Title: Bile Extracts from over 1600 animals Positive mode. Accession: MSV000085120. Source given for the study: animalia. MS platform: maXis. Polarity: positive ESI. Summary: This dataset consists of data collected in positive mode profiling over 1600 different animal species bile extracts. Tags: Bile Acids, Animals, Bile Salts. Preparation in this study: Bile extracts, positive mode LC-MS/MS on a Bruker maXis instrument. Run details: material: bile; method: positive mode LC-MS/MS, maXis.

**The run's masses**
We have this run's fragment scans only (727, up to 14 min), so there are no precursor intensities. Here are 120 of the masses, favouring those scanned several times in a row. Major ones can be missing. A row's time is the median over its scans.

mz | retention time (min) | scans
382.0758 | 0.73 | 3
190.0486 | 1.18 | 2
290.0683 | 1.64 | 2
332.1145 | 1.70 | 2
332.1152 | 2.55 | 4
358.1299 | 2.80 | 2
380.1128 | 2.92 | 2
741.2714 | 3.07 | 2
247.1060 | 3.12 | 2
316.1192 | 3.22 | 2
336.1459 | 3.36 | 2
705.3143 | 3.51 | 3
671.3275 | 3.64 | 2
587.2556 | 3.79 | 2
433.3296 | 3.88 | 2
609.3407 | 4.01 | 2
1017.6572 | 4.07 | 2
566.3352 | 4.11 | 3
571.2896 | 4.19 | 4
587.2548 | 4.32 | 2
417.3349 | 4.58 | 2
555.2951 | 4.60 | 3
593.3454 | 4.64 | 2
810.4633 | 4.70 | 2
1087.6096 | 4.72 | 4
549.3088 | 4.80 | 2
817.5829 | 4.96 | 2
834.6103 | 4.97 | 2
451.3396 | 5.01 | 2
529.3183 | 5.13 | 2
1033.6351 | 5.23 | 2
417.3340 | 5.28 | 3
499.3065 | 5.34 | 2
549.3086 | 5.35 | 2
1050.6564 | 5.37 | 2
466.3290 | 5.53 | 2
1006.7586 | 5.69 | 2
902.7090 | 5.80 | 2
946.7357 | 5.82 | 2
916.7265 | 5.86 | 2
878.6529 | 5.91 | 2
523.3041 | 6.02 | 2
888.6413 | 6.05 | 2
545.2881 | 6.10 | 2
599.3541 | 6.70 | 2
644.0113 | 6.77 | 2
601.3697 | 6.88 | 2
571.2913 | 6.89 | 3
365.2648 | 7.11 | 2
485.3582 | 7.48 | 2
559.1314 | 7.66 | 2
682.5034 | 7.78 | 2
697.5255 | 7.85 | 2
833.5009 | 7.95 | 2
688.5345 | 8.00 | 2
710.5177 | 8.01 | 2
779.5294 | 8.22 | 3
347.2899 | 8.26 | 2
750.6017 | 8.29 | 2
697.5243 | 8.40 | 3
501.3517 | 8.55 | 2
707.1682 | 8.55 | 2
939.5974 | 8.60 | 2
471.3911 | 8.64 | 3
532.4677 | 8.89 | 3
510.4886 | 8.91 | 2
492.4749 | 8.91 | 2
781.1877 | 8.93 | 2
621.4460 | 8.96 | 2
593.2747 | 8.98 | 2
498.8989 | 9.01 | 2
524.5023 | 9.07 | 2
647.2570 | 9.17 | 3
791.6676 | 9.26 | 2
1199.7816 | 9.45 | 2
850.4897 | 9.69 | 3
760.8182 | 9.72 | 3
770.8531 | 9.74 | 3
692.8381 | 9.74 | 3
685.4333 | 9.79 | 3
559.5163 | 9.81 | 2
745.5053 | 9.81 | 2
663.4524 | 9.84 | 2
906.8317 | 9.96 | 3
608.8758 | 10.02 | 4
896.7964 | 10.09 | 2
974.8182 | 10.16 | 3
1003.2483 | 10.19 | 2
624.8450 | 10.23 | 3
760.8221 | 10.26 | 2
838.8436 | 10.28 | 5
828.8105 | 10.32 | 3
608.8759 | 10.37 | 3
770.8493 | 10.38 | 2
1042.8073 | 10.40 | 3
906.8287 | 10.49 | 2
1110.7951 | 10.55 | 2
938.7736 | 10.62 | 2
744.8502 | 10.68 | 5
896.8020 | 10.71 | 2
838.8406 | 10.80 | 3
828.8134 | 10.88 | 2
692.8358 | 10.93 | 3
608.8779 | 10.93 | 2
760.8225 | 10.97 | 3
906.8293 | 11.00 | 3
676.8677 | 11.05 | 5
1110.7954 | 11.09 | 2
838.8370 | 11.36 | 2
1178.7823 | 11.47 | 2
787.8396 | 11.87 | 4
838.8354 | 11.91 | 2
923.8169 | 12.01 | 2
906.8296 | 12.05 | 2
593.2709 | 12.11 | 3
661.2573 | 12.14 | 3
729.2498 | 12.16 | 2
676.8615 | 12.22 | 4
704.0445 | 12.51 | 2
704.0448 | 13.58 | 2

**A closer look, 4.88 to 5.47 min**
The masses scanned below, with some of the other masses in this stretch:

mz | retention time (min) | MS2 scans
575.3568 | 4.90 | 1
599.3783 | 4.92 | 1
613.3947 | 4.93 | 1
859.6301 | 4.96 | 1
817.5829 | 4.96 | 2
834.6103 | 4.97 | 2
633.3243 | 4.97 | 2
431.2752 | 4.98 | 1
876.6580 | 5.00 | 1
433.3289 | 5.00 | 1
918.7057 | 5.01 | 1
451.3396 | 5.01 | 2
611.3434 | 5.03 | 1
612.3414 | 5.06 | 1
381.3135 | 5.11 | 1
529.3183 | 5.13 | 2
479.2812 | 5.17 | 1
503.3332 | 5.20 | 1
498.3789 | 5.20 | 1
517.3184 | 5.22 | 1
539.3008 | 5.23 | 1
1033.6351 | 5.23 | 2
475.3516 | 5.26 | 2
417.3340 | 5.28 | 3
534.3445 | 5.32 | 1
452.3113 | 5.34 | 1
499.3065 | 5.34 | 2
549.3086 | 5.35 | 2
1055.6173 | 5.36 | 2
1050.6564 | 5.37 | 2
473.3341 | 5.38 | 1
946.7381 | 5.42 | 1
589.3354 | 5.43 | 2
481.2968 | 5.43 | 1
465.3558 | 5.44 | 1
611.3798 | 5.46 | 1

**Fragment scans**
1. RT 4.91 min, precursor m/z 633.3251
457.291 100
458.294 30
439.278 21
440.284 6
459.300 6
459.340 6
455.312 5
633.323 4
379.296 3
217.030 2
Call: C32H50NaO11+; most likely C32H50O11 as [M+Na]+. No structure assigned.
Peak assignments: m/z 439.278 C26H40NaO4+; m/z 457.291 C26H42NaO5+; m/z 633.323 C32H50NaO11+ precursor

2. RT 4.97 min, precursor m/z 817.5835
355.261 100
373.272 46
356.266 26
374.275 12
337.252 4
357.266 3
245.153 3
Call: The ion is C48H81O10+.
Peak assignments: m/z 337.252 C24H33O+; m/z 355.261 C24H35O2+; m/z 373.272 C24H37O3+

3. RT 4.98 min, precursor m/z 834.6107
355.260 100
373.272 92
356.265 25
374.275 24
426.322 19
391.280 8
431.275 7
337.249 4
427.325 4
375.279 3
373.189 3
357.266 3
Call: The ion is C48H84NO10+. Likely class: Steroids and steroid derivatives.
Peak assignments: m/z 355.260 C24H35O2+; m/z 373.272 C24H37O3+; m/z 426.322 C24H44NO5+

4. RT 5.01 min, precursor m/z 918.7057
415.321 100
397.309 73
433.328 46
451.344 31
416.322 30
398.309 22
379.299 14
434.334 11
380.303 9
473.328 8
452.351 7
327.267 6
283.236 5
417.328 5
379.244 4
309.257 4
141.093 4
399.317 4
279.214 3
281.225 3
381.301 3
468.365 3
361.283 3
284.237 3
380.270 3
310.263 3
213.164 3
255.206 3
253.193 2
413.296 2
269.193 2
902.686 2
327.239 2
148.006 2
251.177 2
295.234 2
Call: Best ion formula, uncertain: C54H96NO10+. Another ion of the same compound would help confirm this.
Peak assignments: m/z 309.257 C23H33+; m/z 327.267 C23H35O+; m/z 379.299 C27H39O+; m/z 380.303 C19H42NO6+; m/z 397.309 C27H41O2+; m/z 415.321 C27H43O3+; m/z 433.328 C27H45O4+; m/z 452.351 C30H46NO2+

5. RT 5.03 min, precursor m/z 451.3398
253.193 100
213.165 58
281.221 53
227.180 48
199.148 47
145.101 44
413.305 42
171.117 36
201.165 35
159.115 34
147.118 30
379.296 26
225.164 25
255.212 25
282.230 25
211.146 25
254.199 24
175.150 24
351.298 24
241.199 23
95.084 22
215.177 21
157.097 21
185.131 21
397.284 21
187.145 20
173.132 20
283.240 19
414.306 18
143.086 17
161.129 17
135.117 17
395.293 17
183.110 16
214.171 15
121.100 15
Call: Best ion formula, uncertain: C27H47O5+. This scan alone may not settle the call.
Peak assignments: m/z 95.084 C7H11+; m/z 121.100 C9H13+; m/z 135.117 C10H15+; m/z 143.086 C11H11+; m/z 145.101 C11H13+; m/z 147.118 C11H15+; m/z 159.115 C12H15+; m/z 171.117 C13H15+; m/z 173.132 C13H17+; m/z 185.131 C14H17+; m/z 199.148 C15H19+; m/z 201.165 C15H21+; m/z 211.146 C16H19+; m/z 213.165 C16H21+; m/z 225.164 C17H21+; m/z 227.180 C17H23+; m/z 379.296 C27H39O+

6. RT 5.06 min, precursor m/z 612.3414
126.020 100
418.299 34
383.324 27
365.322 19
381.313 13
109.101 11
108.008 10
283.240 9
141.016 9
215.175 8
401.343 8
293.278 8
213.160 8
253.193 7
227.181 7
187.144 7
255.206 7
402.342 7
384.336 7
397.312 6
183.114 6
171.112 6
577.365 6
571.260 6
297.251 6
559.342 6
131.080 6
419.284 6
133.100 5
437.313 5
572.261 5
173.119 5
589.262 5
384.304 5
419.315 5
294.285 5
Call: Small ions: 131.080 C5H11N2O2+, 109.101 C8H13+. No formula scored well. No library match.

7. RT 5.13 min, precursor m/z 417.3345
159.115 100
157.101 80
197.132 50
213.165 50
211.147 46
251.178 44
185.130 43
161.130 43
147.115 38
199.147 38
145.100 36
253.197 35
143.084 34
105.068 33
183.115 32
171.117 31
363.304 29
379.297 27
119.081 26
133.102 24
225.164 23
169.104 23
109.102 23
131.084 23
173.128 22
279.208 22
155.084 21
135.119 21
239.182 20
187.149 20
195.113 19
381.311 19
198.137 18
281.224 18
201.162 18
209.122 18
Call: The ion is C27H45O3+.

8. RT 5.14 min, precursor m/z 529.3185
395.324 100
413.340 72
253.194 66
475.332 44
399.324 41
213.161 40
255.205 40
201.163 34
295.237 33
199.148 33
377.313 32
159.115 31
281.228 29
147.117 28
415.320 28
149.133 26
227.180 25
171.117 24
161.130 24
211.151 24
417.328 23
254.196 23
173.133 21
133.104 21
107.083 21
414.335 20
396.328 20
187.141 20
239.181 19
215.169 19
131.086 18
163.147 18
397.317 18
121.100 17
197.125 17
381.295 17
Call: The ion is C28H49O7S+. Some main peaks are unassigned, so the spectrum may be mixed.

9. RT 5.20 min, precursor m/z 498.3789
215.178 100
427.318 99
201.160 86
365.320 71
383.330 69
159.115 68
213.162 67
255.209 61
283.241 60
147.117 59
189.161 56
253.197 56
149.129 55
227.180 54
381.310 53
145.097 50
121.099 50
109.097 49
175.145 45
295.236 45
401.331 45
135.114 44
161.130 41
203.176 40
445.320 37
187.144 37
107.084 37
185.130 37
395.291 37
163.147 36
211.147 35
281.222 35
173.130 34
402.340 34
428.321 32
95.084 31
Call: Best ion formula, uncertain: C28H52NO6+.

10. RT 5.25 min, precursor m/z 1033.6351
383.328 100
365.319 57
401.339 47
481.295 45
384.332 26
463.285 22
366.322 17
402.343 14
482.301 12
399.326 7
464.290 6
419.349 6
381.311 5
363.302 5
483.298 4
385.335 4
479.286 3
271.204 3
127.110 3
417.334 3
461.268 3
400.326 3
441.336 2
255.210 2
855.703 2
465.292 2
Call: Best ion formula, uncertain: C54H97O14S2+.
Peak assignments: m/z 363.302 C27H39+; m/z 365.319 C27H41+; m/z 381.311 C27H41O+; m/z 383.328 C27H43O+; m/z 401.339 C27H45O2+; m/z 419.349 C27H47O3+

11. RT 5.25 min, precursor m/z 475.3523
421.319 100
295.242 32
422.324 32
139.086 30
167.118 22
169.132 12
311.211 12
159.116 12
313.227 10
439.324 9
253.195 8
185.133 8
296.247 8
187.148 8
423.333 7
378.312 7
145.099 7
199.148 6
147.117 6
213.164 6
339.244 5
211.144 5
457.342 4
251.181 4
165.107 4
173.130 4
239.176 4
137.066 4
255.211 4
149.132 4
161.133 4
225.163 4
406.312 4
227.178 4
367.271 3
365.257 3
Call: Best ion formula, uncertain: C28H47N2O4+.
Peak assignments: m/z 139.086 C7H11N2O+; m/z 145.099 C11H13+; m/z 147.117 C11H15+; m/z 159.116 C12H15+; m/z 167.118 C9H15N2O+; m/z 169.132 C9H17N2O+; m/z 185.133 C14H17+; m/z 187.148 C14H19+; m/z 199.148 C15H19+; m/z 211.144 C11H19N2O2+; m/z 213.164 C16H21+; m/z 239.176 C13H23N2O2+; m/z 251.181 C19H23+; m/z 253.195 C19H25+; m/z 295.242 C22H31+; m/z 313.227 C20H29N2O+; m/z 421.319 C28H41N2O+ (loss of 3 H2O); m/z 457.342 C28H45N2O3+ (loss of H2O)

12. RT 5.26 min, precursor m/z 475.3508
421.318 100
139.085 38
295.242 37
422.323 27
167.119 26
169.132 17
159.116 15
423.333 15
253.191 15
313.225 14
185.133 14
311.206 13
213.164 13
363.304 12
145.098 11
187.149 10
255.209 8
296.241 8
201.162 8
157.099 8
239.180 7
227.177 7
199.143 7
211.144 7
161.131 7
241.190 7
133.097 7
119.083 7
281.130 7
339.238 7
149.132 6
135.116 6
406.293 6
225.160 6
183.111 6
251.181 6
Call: Best ion formula, uncertain: C28H47N2O4+.
Peak assignments: m/z 119.083 C4H11N2O2+; m/z 133.097 C5H13N2O2+; m/z 135.116 C10H15+; m/z 145.098 C6H13N2O2+; m/z 149.132 C11H17+; m/z 159.116 C12H15+; m/z 161.131 C12H17+; m/z 167.119 C9H15N2O+; m/z 183.111 C9H15N2O2+; m/z 185.133 C14H17+; m/z 187.149 C14H19+; m/z 199.143 C10H19N2O2+; m/z 201.162 C15H21+; m/z 211.144 C11H19N2O2+; m/z 213.164 C16H21+; m/z 225.160 C12H21N2O2+; m/z 227.177 C12H23N2O2+; m/z 239.180 C18H23+; m/z 241.190 C13H25N2O2+; m/z 251.181 C19H23+; m/z 253.191 C14H25N2O2+; m/z 295.242 C22H31+; m/z 313.225 C20H29N2O+; m/z 363.304 C27H39+; m/z 406.293 C24H40NO4+ (loss of C4H7N); m/z 421.318 C28H41N2O+ (loss of 3 H2O)

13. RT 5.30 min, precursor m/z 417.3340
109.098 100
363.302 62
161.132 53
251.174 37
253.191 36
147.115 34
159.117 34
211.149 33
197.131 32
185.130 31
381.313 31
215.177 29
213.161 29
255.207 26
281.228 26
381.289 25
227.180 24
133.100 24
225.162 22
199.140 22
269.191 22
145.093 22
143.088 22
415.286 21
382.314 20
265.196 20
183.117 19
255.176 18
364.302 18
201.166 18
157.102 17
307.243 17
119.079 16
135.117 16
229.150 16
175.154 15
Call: The ion is C27H45O3+. Some main peaks are unassigned, so the spectrum may be mixed.

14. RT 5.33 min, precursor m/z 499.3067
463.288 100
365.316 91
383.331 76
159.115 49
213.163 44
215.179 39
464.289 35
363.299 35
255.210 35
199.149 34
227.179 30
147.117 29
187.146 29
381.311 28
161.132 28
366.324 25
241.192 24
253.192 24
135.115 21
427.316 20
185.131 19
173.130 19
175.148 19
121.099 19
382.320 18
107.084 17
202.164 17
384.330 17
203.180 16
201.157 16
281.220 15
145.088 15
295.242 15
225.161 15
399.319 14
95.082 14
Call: Best ion formula, uncertain: C27H47O6S+.
Peak assignments: m/z 107.084 C8H11+; m/z 135.115 C10H15+; m/z 147.117 C11H15+; m/z 159.115 C12H15+; m/z 161.132 C12H17+; m/z 175.148 C13H19+; m/z 185.131 C14H17+; m/z 187.146 C14H19+; m/z 203.180 C15H23+; m/z 213.163 C16H21+; m/z 215.179 C16H23+; m/z 227.179 C17H23+; m/z 253.192 C19H25+; m/z 255.210 C19H27+; m/z 383.331 C24H47OS+; m/z 463.288 C27H43O4S+ (loss of 2 H2O)

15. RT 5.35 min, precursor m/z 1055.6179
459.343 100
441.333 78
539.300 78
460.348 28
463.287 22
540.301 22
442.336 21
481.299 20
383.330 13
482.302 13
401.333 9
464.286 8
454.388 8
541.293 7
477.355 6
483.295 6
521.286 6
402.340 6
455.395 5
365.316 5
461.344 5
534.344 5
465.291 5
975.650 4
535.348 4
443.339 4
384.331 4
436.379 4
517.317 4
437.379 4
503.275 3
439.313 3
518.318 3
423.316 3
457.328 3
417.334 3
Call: Best ion formula, uncertain: C54H96NaO14S2+.
Peak assignments: m/z 455.395 C28H55O2S+; m/z 975.650 C54H96NaO11S+ (loss of SO3)

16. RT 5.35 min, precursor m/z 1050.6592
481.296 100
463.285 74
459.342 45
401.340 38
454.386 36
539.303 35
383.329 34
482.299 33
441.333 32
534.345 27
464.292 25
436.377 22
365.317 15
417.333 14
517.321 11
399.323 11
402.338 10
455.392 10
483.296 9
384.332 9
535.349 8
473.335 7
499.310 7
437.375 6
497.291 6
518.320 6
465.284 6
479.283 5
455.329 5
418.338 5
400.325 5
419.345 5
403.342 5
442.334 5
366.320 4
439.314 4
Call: C54H100NO14S2+; most likely C27H48O7S as [2M+NH4]+. No structure assigned. Another ion of the same compound would help confirm this.
Peak assignments: m/z 365.317 C27H41+; m/z 383.329 C27H43O+; m/z 399.323 C27H43O2+; m/z 401.340 C27H45O2+; m/z 417.333 C27H45O3+; m/z 436.377 C27H50NO3+; m/z 437.375 C31H49O+; m/z 441.333 C29H45O3+; m/z 454.386 C27H52NO4+; m/z 459.342 C29H47O4+

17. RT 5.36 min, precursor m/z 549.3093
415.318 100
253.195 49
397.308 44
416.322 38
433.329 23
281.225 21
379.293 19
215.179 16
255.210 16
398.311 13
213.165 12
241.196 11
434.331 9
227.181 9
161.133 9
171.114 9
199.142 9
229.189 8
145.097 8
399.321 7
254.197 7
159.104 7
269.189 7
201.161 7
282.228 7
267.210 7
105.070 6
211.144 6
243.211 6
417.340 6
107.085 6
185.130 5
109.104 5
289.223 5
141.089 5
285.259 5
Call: The ion is C27H49O9S+. This scan alone may not settle the call. Some main peaks are unassigned, so the spectrum may be mixed.

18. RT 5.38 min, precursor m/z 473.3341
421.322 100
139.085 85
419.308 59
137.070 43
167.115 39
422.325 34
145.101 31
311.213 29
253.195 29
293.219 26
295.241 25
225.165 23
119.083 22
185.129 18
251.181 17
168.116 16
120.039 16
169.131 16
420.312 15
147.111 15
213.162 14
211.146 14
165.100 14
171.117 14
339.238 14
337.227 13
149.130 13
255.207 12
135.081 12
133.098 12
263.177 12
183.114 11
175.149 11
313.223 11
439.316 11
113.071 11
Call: Small ions: 147.111 C6H15N2O2+, 145.101 C11H13+, 113.071 C5H9N2O+. No formula scored well. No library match.

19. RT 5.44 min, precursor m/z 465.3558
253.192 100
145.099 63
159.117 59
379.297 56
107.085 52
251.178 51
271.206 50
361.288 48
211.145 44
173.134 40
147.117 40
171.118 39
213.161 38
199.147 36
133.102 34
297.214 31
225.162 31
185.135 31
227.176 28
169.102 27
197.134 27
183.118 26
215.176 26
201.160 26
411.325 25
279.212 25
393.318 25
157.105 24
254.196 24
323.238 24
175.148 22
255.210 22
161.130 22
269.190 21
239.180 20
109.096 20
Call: Best ion formula, uncertain: C28H49O5+.
Peak assignments: m/z 107.085 C8H11+; m/z 133.102 C10H13+; m/z 147.117 C11H15+; m/z 159.117 C12H15+; m/z 169.102 C13H13+; m/z 175.148 C13H19+; m/z 183.118 C14H15+; m/z 197.134 C15H17+; m/z 199.147 C15H19+; m/z 225.162 C17H21+; m/z 239.180 C18H23+; m/z 251.178 C19H23+; m/z 253.192 C19H25+; m/z 255.210 C19H27+; m/z 361.288 C27H37+; m/z 379.297 C27H39O+; m/z 393.318 C28H41O+; m/z 411.325 C28H43O2+ (loss of 3 H2O)

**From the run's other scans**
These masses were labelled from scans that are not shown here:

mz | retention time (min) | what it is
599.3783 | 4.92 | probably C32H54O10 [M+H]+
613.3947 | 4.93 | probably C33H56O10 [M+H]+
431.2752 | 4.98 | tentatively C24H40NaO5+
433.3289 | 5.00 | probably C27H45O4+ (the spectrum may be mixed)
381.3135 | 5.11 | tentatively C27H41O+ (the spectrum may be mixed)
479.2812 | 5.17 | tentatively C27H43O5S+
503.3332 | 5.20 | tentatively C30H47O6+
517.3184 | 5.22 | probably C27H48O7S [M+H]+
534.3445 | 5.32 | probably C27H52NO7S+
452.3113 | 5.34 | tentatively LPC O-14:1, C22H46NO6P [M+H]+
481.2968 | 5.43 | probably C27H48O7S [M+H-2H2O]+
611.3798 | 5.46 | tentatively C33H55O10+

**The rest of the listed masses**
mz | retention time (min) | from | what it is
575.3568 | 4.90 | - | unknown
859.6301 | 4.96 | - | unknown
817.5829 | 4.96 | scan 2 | C48H81O10+
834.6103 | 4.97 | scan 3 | C48H84NO10+
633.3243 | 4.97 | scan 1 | probably C32H50O11 [M+Na]+
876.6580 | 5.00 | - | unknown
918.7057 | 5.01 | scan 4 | tentatively C54H96NO10+
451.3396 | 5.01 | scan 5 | tentatively C27H47O5+
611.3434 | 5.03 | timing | probably [M+H]+ of the molecule that gives 633.3243 (C32H50O11)
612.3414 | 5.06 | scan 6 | unknown
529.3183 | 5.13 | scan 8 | probably C28H49O7S+ (the spectrum may be mixed)
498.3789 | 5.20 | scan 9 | tentatively C28H52NO6+
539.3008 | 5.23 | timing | probably [M+Na]+ of the molecule that gives 517.3184 (C27H48O7S)
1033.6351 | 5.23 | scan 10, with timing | probably [2M+H]+ of the molecule that gives 517.3184 (C27H48O7S)
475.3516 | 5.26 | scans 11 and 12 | tentatively C28H47N2O4+
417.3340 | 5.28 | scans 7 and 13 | probably C27H45O3+
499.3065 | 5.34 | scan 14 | tentatively C27H47O6S+
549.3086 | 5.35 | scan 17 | probably C27H49O9S+ (the spectrum may be mixed)
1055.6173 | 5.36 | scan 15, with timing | probably [2M+Na]+ of the molecule that gives 481.2968 (C27H48O7S)
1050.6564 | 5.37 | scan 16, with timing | probably [2M+NH4]+ of the molecule that gives 481.2968 (C27H48O7S)
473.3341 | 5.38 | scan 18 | unknown
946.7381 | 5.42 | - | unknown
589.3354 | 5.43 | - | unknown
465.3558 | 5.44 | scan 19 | tentatively C28H49O5+

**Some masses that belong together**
- At 4.97 min, 2 masses probably come from one molecule, C32H50O11: 633.3243 [M+Na]+ and 611.3434 [M+H]+.
- At 5.22 min, 3 masses probably come from one molecule, C27H48O7S: 517.3184 [M+H]+, 539.3008 [M+Na]+ and 1033.6351 [2M+H]+.
- At 5.43 min, 3 masses probably come from one molecule, C27H48O7S: 481.2968 [M+H-2H2O]+, 1055.6173 [2M+Na]+ and 1050.6564 [2M+NH4]+.